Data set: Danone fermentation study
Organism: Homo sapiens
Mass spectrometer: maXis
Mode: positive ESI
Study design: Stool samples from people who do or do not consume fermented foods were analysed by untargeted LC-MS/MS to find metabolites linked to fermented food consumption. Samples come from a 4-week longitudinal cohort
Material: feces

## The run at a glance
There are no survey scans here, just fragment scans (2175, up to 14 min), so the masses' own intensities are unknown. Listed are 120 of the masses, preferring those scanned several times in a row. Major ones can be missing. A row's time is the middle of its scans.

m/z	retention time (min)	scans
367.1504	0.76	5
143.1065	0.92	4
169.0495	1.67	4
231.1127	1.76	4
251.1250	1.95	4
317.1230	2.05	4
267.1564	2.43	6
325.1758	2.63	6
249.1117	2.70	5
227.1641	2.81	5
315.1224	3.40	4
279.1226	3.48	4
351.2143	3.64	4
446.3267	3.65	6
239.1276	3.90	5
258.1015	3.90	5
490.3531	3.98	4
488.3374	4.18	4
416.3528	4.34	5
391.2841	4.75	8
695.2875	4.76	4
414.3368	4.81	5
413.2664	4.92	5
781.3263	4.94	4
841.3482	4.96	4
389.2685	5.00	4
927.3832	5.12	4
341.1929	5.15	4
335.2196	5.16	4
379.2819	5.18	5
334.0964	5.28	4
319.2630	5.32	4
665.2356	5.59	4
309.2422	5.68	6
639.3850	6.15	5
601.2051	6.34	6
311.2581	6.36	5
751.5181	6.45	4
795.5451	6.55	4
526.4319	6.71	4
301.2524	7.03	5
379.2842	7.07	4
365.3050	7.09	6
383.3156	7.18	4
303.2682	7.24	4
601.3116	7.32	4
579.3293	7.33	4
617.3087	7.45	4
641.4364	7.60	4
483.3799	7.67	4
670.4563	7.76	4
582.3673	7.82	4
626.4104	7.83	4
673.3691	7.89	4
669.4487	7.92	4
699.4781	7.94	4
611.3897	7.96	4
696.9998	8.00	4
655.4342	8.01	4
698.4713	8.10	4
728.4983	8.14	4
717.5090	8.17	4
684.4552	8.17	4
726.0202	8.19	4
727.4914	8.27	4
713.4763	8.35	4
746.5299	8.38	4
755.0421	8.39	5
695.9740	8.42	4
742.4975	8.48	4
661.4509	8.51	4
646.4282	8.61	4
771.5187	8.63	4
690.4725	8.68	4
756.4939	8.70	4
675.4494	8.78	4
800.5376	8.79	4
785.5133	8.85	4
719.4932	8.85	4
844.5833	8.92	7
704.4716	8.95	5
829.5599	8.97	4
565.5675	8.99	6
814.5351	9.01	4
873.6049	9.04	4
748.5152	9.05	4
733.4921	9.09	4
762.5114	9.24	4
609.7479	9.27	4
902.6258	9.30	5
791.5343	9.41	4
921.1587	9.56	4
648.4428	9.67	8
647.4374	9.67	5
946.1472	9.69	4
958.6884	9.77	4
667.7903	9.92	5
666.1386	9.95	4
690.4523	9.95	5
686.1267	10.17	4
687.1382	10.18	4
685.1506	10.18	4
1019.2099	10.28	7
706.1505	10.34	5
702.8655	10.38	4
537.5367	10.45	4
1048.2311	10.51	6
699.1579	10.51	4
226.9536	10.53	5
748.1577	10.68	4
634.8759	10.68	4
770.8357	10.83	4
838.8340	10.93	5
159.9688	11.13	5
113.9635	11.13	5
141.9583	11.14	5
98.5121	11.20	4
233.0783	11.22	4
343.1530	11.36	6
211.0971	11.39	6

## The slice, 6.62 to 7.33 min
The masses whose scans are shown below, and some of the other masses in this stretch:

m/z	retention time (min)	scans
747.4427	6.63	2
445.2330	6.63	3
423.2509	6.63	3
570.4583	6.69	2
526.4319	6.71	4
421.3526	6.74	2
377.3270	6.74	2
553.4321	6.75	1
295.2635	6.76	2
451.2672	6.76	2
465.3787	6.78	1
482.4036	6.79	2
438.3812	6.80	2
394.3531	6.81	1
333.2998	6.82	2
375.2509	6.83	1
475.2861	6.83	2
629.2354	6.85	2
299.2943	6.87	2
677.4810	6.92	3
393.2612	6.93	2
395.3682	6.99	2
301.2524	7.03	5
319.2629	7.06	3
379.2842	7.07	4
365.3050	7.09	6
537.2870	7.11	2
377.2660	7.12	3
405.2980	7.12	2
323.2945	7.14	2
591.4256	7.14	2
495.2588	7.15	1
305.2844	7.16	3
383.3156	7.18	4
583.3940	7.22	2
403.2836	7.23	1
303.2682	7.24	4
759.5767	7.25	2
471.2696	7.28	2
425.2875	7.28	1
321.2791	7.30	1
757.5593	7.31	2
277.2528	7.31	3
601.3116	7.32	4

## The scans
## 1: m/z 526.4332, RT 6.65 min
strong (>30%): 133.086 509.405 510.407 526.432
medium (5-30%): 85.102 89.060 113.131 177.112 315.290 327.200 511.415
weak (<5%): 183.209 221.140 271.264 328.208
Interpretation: Peaks explained: 509.405 C27H57O8+, 327.200 C14H31O8+, 113.131 C8H17+, 85.102 C6H13+. Likely formula C27H56O8 ([M+NH4]+, ion C27H60NO8+). Class: Organooxygen compounds.
Possible structures for C27H56O8 [M+NH4]+ (probability):
- CCCCCCCCCCCCCOCCOCCOCCOCCOCCOCCOCCO (23%)
- CC(C)CCCCCCCCCCOCCOCCOCCOCCOCCOCCOCCO (16%)
- none of these (61%)

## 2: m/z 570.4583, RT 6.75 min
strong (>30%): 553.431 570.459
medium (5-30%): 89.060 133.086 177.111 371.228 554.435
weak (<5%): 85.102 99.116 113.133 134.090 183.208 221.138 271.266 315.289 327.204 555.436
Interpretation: Assigned product ions: 553.431 C29H61O9+, 133.086 C6H13O3+. Likely formula C29H60O9 ([M+NH4]+, ion C29H64NO9+). Class: Organooxygen compounds.
Possible structures for C29H60O9 [M+NH4]+ (probability):
- CCCCCCCCCCCCCOCCOCCOCCOCCOCCOCCOCCOCCO (33%)
- CC(C)CCCCCCCCCCOCCOCCOCCOCCOCCOCCOCCOCCO (7%)
- none of these (60%)

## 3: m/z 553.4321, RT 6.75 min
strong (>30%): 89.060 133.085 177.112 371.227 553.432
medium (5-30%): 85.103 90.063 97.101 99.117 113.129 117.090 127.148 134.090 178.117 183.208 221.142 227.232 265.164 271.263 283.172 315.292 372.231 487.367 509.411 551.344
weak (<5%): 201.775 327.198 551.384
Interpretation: Elutes with scan 2, and together they fit one molecule, C29H60O9, as [M+NH4]+ there and [M+H]+ here. That would make the ion C29H61O9+.
Possible structures for C29H60O9 [M+H]+ (probability):
- CCCCCCCCCCCCCOCCOCCOCCOCCOCCOCCOCCOCCO (36%)
- CC(C)CCCCCCCCCCOCCOCCOCCOCCOCCOCCOCCOCCO (5%)
- none of these (59%)

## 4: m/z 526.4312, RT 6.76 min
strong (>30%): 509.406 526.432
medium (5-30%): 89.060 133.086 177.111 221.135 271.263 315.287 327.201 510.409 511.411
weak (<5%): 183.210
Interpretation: Assigned product ions: 509.406 C27H57O8+, 327.201 C14H31O8+, 271.263 C17H35O2+, 183.210 C13H27+. Likely formula C27H56O8 ([M+NH4]+, ion C27H60NO8+). Class: Organooxygen compounds.
Possible structures for C27H56O8 [M+NH4]+ (probability):
- CCCCCCCCCCCCCOCCOCCOCCOCCOCCOCCOCCO (23%)
- CC(C)CCCCCCCCCCOCCOCCOCCOCCOCCOCCOCCO (16%)
- none of these (61%)

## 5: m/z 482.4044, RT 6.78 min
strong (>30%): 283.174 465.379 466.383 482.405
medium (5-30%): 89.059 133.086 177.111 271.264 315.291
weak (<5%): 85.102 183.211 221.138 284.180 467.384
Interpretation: Fragments: 465.379 C25H53O7+, 283.174 C12H27O7+. Likely formula C25H52O7 ([M+NH4]+, ion C25H56NO7+). Class: Organooxygen compounds.
Possible structures for C25H52O7 [M+NH4]+ (probability):
- CCCCCCCCCCCCCOCCOCCOCCOCCOCCOCCO (33%)
- CC(C)CCCCCCCCCCOCCOCCOCCOCCOCCOCCO (15%)
- none of these (52%)

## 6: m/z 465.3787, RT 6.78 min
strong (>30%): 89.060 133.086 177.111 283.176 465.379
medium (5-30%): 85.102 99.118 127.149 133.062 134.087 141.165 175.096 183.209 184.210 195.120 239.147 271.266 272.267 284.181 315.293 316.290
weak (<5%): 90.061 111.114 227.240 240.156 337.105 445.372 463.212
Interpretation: Appears at about the same time as scan 5, and the two masses fit one molecule, C25H52O7, as [M+NH4]+ there and [M+H]+ here. So this ion is probably C25H53O7+.
Possible structures for C25H52O7 [M+H]+ (probability):
- CCCCCCCCCCCCCOCCOCCOCCOCCOCCOCCO (34%)
- CC(C)CCCCCCCCCCOCCOCCOCCOCCOCCOCCO (13%)
- none of these (53%)

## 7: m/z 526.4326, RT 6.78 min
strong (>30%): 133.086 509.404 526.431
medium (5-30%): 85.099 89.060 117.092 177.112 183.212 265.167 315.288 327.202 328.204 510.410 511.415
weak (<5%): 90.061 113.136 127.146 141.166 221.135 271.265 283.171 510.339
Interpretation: Assigned product ions: 509.404 C27H57O8+, 327.202 C14H31O8+. Likely formula C27H56O8 ([M+NH4]+, ion C27H60NO8+). Class: Organooxygen compounds.
Possible structures for C27H56O8 [M+NH4]+ (probability):
- CCCCCCCCCCCCCOCCOCCOCCOCCOCCOCCOCCO (23%)
- CC(C)CCCCCCCCCCOCCOCCOCCOCCOCCOCCOCCO (16%)
- none of these (61%)

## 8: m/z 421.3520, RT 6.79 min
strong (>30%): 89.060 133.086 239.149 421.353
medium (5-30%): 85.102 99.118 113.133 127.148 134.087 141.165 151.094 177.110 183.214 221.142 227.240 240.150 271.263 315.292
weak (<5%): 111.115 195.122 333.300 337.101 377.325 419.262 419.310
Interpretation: Assigned product ions: 271.263 C17H35O2+, 239.149 C10H23O6+. Likely formula C23H48O6 ([M+H]+, ion C23H49O6+). Class: Organooxygen compounds.
Possible structures for C23H48O6 [M+H]+ (probability):
- 2-[2-[2-[2-(2-tridecoxyethoxy)ethoxy]ethoxy]ethoxy]ethanol, CCCCCCCCCCCCCOCCOCCOCCOCCOCCO (46%)
- CC(C)CC(C)CC(C)CC(C)COCCOCCOCCOCCOCCO (4%)
- CC(C)CC(C)CCCC(C)CCOCCOCCOCCOCCOCCO (3%)
- none of these (47%)

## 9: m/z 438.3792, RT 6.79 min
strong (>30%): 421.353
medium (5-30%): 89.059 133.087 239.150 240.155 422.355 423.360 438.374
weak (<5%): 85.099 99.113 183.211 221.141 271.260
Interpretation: Peaks explained: 421.353 C23H49O6+, 239.150 C10H23O6+. Likely formula C23H48O6 ([M+NH4]+, ion C23H52NO6+). Class: Organooxygen compounds.
Possible structures for C23H48O6 [M+NH4]+ (probability):
- 2-[2-[2-[2-(2-tridecoxyethoxy)ethoxy]ethoxy]ethoxy]ethanol, CCCCCCCCCCCCCOCCOCCOCCOCCOCCO (37%)
- CCCCCCCCCCC(C)COCCOCCOCCOCCOCCO (in silico) (3%)
- none of these (60%)

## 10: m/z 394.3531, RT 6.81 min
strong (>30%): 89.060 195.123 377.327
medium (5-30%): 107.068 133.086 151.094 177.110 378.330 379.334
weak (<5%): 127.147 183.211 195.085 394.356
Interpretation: Assigned ions: 377.327 C21H45O5+, 195.123 C8H19O5+, 183.211 C13H27+. Likely formula C21H44O5 ([M+NH4]+, ion C21H48NO5+). Class: Organooxygen compounds.
Possible structures for C21H44O5 [M+NH4]+ (probability):
- 2-[2-[2-(2-tridecoxyethoxy)ethoxy]ethoxy]ethanol, CCCCCCCCCCCCCOCCOCCOCCOCCO (24%)
- 2-[2-[2-[2-(11-methyldodecoxy)ethoxy]ethoxy]ethoxy]ethanol, CC(C)CCCCCCCCCCOCCOCCOCCOCCO (10%)
- CCCCCCCCCC(C)CCOCCOCCOCCOCCO (in silico) (3%)
- none of these (63%)

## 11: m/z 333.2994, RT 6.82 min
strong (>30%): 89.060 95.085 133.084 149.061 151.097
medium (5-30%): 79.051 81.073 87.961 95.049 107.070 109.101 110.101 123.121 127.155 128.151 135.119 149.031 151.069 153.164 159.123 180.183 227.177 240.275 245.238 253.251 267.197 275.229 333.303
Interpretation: Fragments: 253.251 C17H33O+, 151.097 C6H15O4+, 95.085 C7H11+. Likely formula C19H40O4 ([M+H]+, ion C19H41O4+). Class: Organooxygen compounds.
Possible structures for C19H40O4 [M+H]+ (probability):
- 2-[2-(2-tridecoxyethoxy)ethoxy]ethanol, CCCCCCCCCCCCCOCCOCCOCCO (38%)
- 2-[2-(2-tridecan-5-yloxyethoxy)ethoxy]ethanol, CCCCCCCCC(CCCC)OCCOCCOCCO (5%)
- 2-[2-(2-tridecan-6-yloxyethoxy)ethoxy]ethanol, CCCCCCCC(CCCCC)OCCOCCOCCO (4%)
- 2-[2-[2-(2-pentyloctoxy)ethoxy]ethoxy]ethanol, CCCCCCC(CCCCC)COCCOCCOCCO (4%)
- 2-[2-(2-tridecan-2-yloxyethoxy)ethoxy]ethanol, CCCCCCCCCCCC(C)OCCOCCOCCO (3%)
- none of these (46%)

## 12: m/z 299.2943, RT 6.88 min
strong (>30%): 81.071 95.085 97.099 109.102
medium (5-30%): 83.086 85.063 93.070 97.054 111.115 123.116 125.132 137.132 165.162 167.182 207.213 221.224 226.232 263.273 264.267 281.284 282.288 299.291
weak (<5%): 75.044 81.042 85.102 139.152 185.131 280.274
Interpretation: Fragment formulas: 137.132 C10H17+, 123.116 C9H15+, 109.102 C8H13+, 95.085 C7H11+, 83.086 C6H11+, 81.071 C6H9+. Composition C19H39O2+; not identified further.

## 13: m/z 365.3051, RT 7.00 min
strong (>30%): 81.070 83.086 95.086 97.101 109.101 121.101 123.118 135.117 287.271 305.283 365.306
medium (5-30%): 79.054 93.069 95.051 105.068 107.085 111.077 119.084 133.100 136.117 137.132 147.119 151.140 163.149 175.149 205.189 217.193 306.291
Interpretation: Composition C23H41O3+; not identified further.

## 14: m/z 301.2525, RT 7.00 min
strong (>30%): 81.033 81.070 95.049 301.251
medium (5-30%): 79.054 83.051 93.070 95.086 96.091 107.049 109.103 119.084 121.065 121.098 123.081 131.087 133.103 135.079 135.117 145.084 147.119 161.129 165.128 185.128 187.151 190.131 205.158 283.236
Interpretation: Assigned ions: 95.086 C7H11+, 95.049 C6H7O+, 81.070 C6H9+, 81.033 C5H5O+. Composition C21H33O+; not identified further.
Possible structures (probability):
- 2-[(1E,8Z,11Z)-heptadeca-1,8,11-trienyl]furan, CCCCCC=CCC=CCCCCCC=Cc1ccco1 as [M+H]+ (44%)
- 1,4-Epoxy-16-hydroxyheneicos-1,3,12,14-tetraene, CCCCCC(O)C=CC=CCCCCCCCc1ccco1 as [M+H-H2O]+ (9%)
- none of these (47%)

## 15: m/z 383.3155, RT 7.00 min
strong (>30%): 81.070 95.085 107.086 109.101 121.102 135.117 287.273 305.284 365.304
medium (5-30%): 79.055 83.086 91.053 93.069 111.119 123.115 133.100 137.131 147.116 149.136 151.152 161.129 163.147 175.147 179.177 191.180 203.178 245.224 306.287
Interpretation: Fragment formulas: 305.284 C21H37O+, 287.273 C21H35+, 121.102 C9H13+, 81.070 C6H9+. Likely formula C23H42O4 ([M+H]+, ion C23H43O4+). Class: Fatty Acyls.
Possible structures for C23H42O4 [M+H]+ (probability):
- 2,4-dihydroxyhenicosa-12,15-dienyl acetate, CCCCCC=CCC=CCCCCCCCC(O)CC(O)COC(C)=O (37%)
- none of these (63%)

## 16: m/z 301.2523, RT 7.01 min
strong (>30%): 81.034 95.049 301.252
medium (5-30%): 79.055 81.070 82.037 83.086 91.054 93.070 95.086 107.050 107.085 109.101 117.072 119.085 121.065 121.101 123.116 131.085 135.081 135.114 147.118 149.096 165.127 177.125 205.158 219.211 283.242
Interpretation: Assigned product ions: 121.101 C9H13+, 107.050 C7H7O+, 95.086 C7H11+, 95.049 C6H7O+, 81.070 C6H9+, 81.034 C5H5O+. Composition C21H33O+; not identified further.

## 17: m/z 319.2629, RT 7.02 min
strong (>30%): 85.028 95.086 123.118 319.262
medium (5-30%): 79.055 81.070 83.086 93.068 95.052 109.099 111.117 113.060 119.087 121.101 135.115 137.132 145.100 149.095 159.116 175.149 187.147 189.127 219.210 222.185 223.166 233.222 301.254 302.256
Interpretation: Peaks explained: 301.254 C21H33O+, 175.149 C13H19+, 121.101 C9H13+, 95.086 C7H11+, 85.028 C4H5O2+, 81.070 C6H9+. Composition C21H35O2+; not identified further.

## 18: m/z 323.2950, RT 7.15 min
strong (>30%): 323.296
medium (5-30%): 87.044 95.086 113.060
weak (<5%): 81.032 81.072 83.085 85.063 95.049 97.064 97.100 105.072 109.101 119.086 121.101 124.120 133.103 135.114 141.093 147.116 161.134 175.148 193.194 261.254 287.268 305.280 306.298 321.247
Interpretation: Fragment formulas: 113.060 C6H9O2+, 87.044 C4H7O2+. Composition C21H39O2+; not identified further.

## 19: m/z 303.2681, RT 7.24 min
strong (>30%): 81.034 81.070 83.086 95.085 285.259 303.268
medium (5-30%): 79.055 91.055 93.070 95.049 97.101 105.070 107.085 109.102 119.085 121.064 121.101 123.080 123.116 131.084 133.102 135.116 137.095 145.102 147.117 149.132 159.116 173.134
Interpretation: Assigned product ions: 95.085 C7H11+, 81.034 C5H5O+. Composition C21H35O+; not identified further.

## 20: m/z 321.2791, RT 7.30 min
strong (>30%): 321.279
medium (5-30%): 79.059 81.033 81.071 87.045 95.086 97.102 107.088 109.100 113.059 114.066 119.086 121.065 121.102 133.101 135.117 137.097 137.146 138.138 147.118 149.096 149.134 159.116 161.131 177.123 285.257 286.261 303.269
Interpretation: Fragments: 303.269 C21H35O+, 161.131 C12H17+, 159.116 C12H15+, 135.117 C10H15+, 113.059 C6H9O2+, 95.086 C7H11+. Composition C21H37O2+; not identified further.
Possible structures for C21H36O2 [M+H]+ (probability):
- pregnanediol, CC(O)C1CCC2C3CCC4CC(O)CCC4(C)C3CCC12C (25%)
- CCC12CCC(C)(O)CC1CCC1C3CCC(O)C3(C)CCC12 (12%)
- bolasterone m, CC1CC2CC(O)CCC2(C)C2CCC3(C)C(CCC3(C)O)C12 (8%)
- COC1CCC2(C)C(CCC3C2CCC2(C)C3CCC2(C)O)C1 (4%)
- none of these (51%)

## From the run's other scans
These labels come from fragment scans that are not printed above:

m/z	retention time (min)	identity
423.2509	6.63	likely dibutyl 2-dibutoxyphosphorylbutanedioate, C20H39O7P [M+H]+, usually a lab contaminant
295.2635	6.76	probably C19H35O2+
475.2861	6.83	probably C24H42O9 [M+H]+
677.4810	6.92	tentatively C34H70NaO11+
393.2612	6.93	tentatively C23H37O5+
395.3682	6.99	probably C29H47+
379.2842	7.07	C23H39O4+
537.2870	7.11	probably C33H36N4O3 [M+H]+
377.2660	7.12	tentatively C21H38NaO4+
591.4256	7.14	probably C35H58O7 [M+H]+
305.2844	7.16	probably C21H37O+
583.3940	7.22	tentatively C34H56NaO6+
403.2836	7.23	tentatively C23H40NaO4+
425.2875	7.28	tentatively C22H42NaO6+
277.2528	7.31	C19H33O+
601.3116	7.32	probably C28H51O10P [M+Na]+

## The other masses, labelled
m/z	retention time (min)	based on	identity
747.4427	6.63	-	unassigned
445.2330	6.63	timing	probably [M+Na]+ of the molecule that gives 423.2509 (likely dibutyl 2-dibutoxyphosphorylbutanedioate), usually a lab contaminant
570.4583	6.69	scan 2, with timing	probably [M+NH4]+ of the molecule that gives 553.4321 (C29H60O9), in a PEG-type series, so probably a contaminant
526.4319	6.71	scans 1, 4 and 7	probably C27H56O8 [M+NH4]+
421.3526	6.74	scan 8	probably C23H48O6 [M+H]+, in a PEG-type series, so probably a contaminant
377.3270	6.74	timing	probably [M+H]+ of the molecule that gives 394.3531 (C21H44O5)
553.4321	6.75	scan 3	probably C29H60O9 [M+H]+, in a PEG-type series, so probably a contaminant
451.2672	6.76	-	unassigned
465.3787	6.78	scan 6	probably C25H52O7 [M+H]+, in a PEG-type series, so probably a contaminant
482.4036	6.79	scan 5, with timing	probably [M+NH4]+ of the molecule that gives 465.3787 (C25H52O7), in a PEG-type series, so probably a contaminant
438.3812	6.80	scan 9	probably C23H48O6 [M+NH4]+
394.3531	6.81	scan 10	probably C21H44O5 [M+NH4]+
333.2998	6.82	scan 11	probably C19H40O4 [M+H]+, in a PEG-type series, so probably a contaminant
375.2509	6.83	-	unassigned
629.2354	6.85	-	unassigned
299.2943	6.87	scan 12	C19H39O2+
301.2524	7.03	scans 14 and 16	C21H33O+
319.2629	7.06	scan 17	C21H35O2+
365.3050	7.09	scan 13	C23H41O3+
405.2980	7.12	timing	probably [M+Na]+ of the molecule that gives 383.3156 (C23H42O4)
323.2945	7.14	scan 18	C21H39O2+
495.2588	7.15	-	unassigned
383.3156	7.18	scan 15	probably C23H42O4 [M+H]+
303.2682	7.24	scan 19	C21H35O+
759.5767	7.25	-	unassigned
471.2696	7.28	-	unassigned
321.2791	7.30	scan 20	C21H37O2+
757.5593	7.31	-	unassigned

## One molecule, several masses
- At 6.63 min, 2 masses probably come from one molecule, likely dibutyl 2-dibutoxyphosphorylbutanedioate (C20H39O7P), usually a lab contaminant: 423.2509 [M+H]+ and 445.2330 [M+Na]+.
- At 6.75 min, 2 masses probably come from one molecule, C29H60O9, in a PEG-type series, so probably a contaminant: 553.4321 [M+H]+ and 570.4583 [M+NH4]+.
- At 6.78 min, 2 masses probably come from one molecule, C25H52O7, in a PEG-type series, so probably a contaminant: 465.3787 [M+H]+ and 482.4036 [M+NH4]+.
- At 6.81 min, 2 masses probably come from one molecule, C21H44O5: 394.3531 [M+NH4]+ and 377.3270 [M+H]+.
- At 7.18 min, 2 masses probably come from one molecule, C23H42O4: 383.3156 [M+H]+ and 405.2980 [M+Na]+.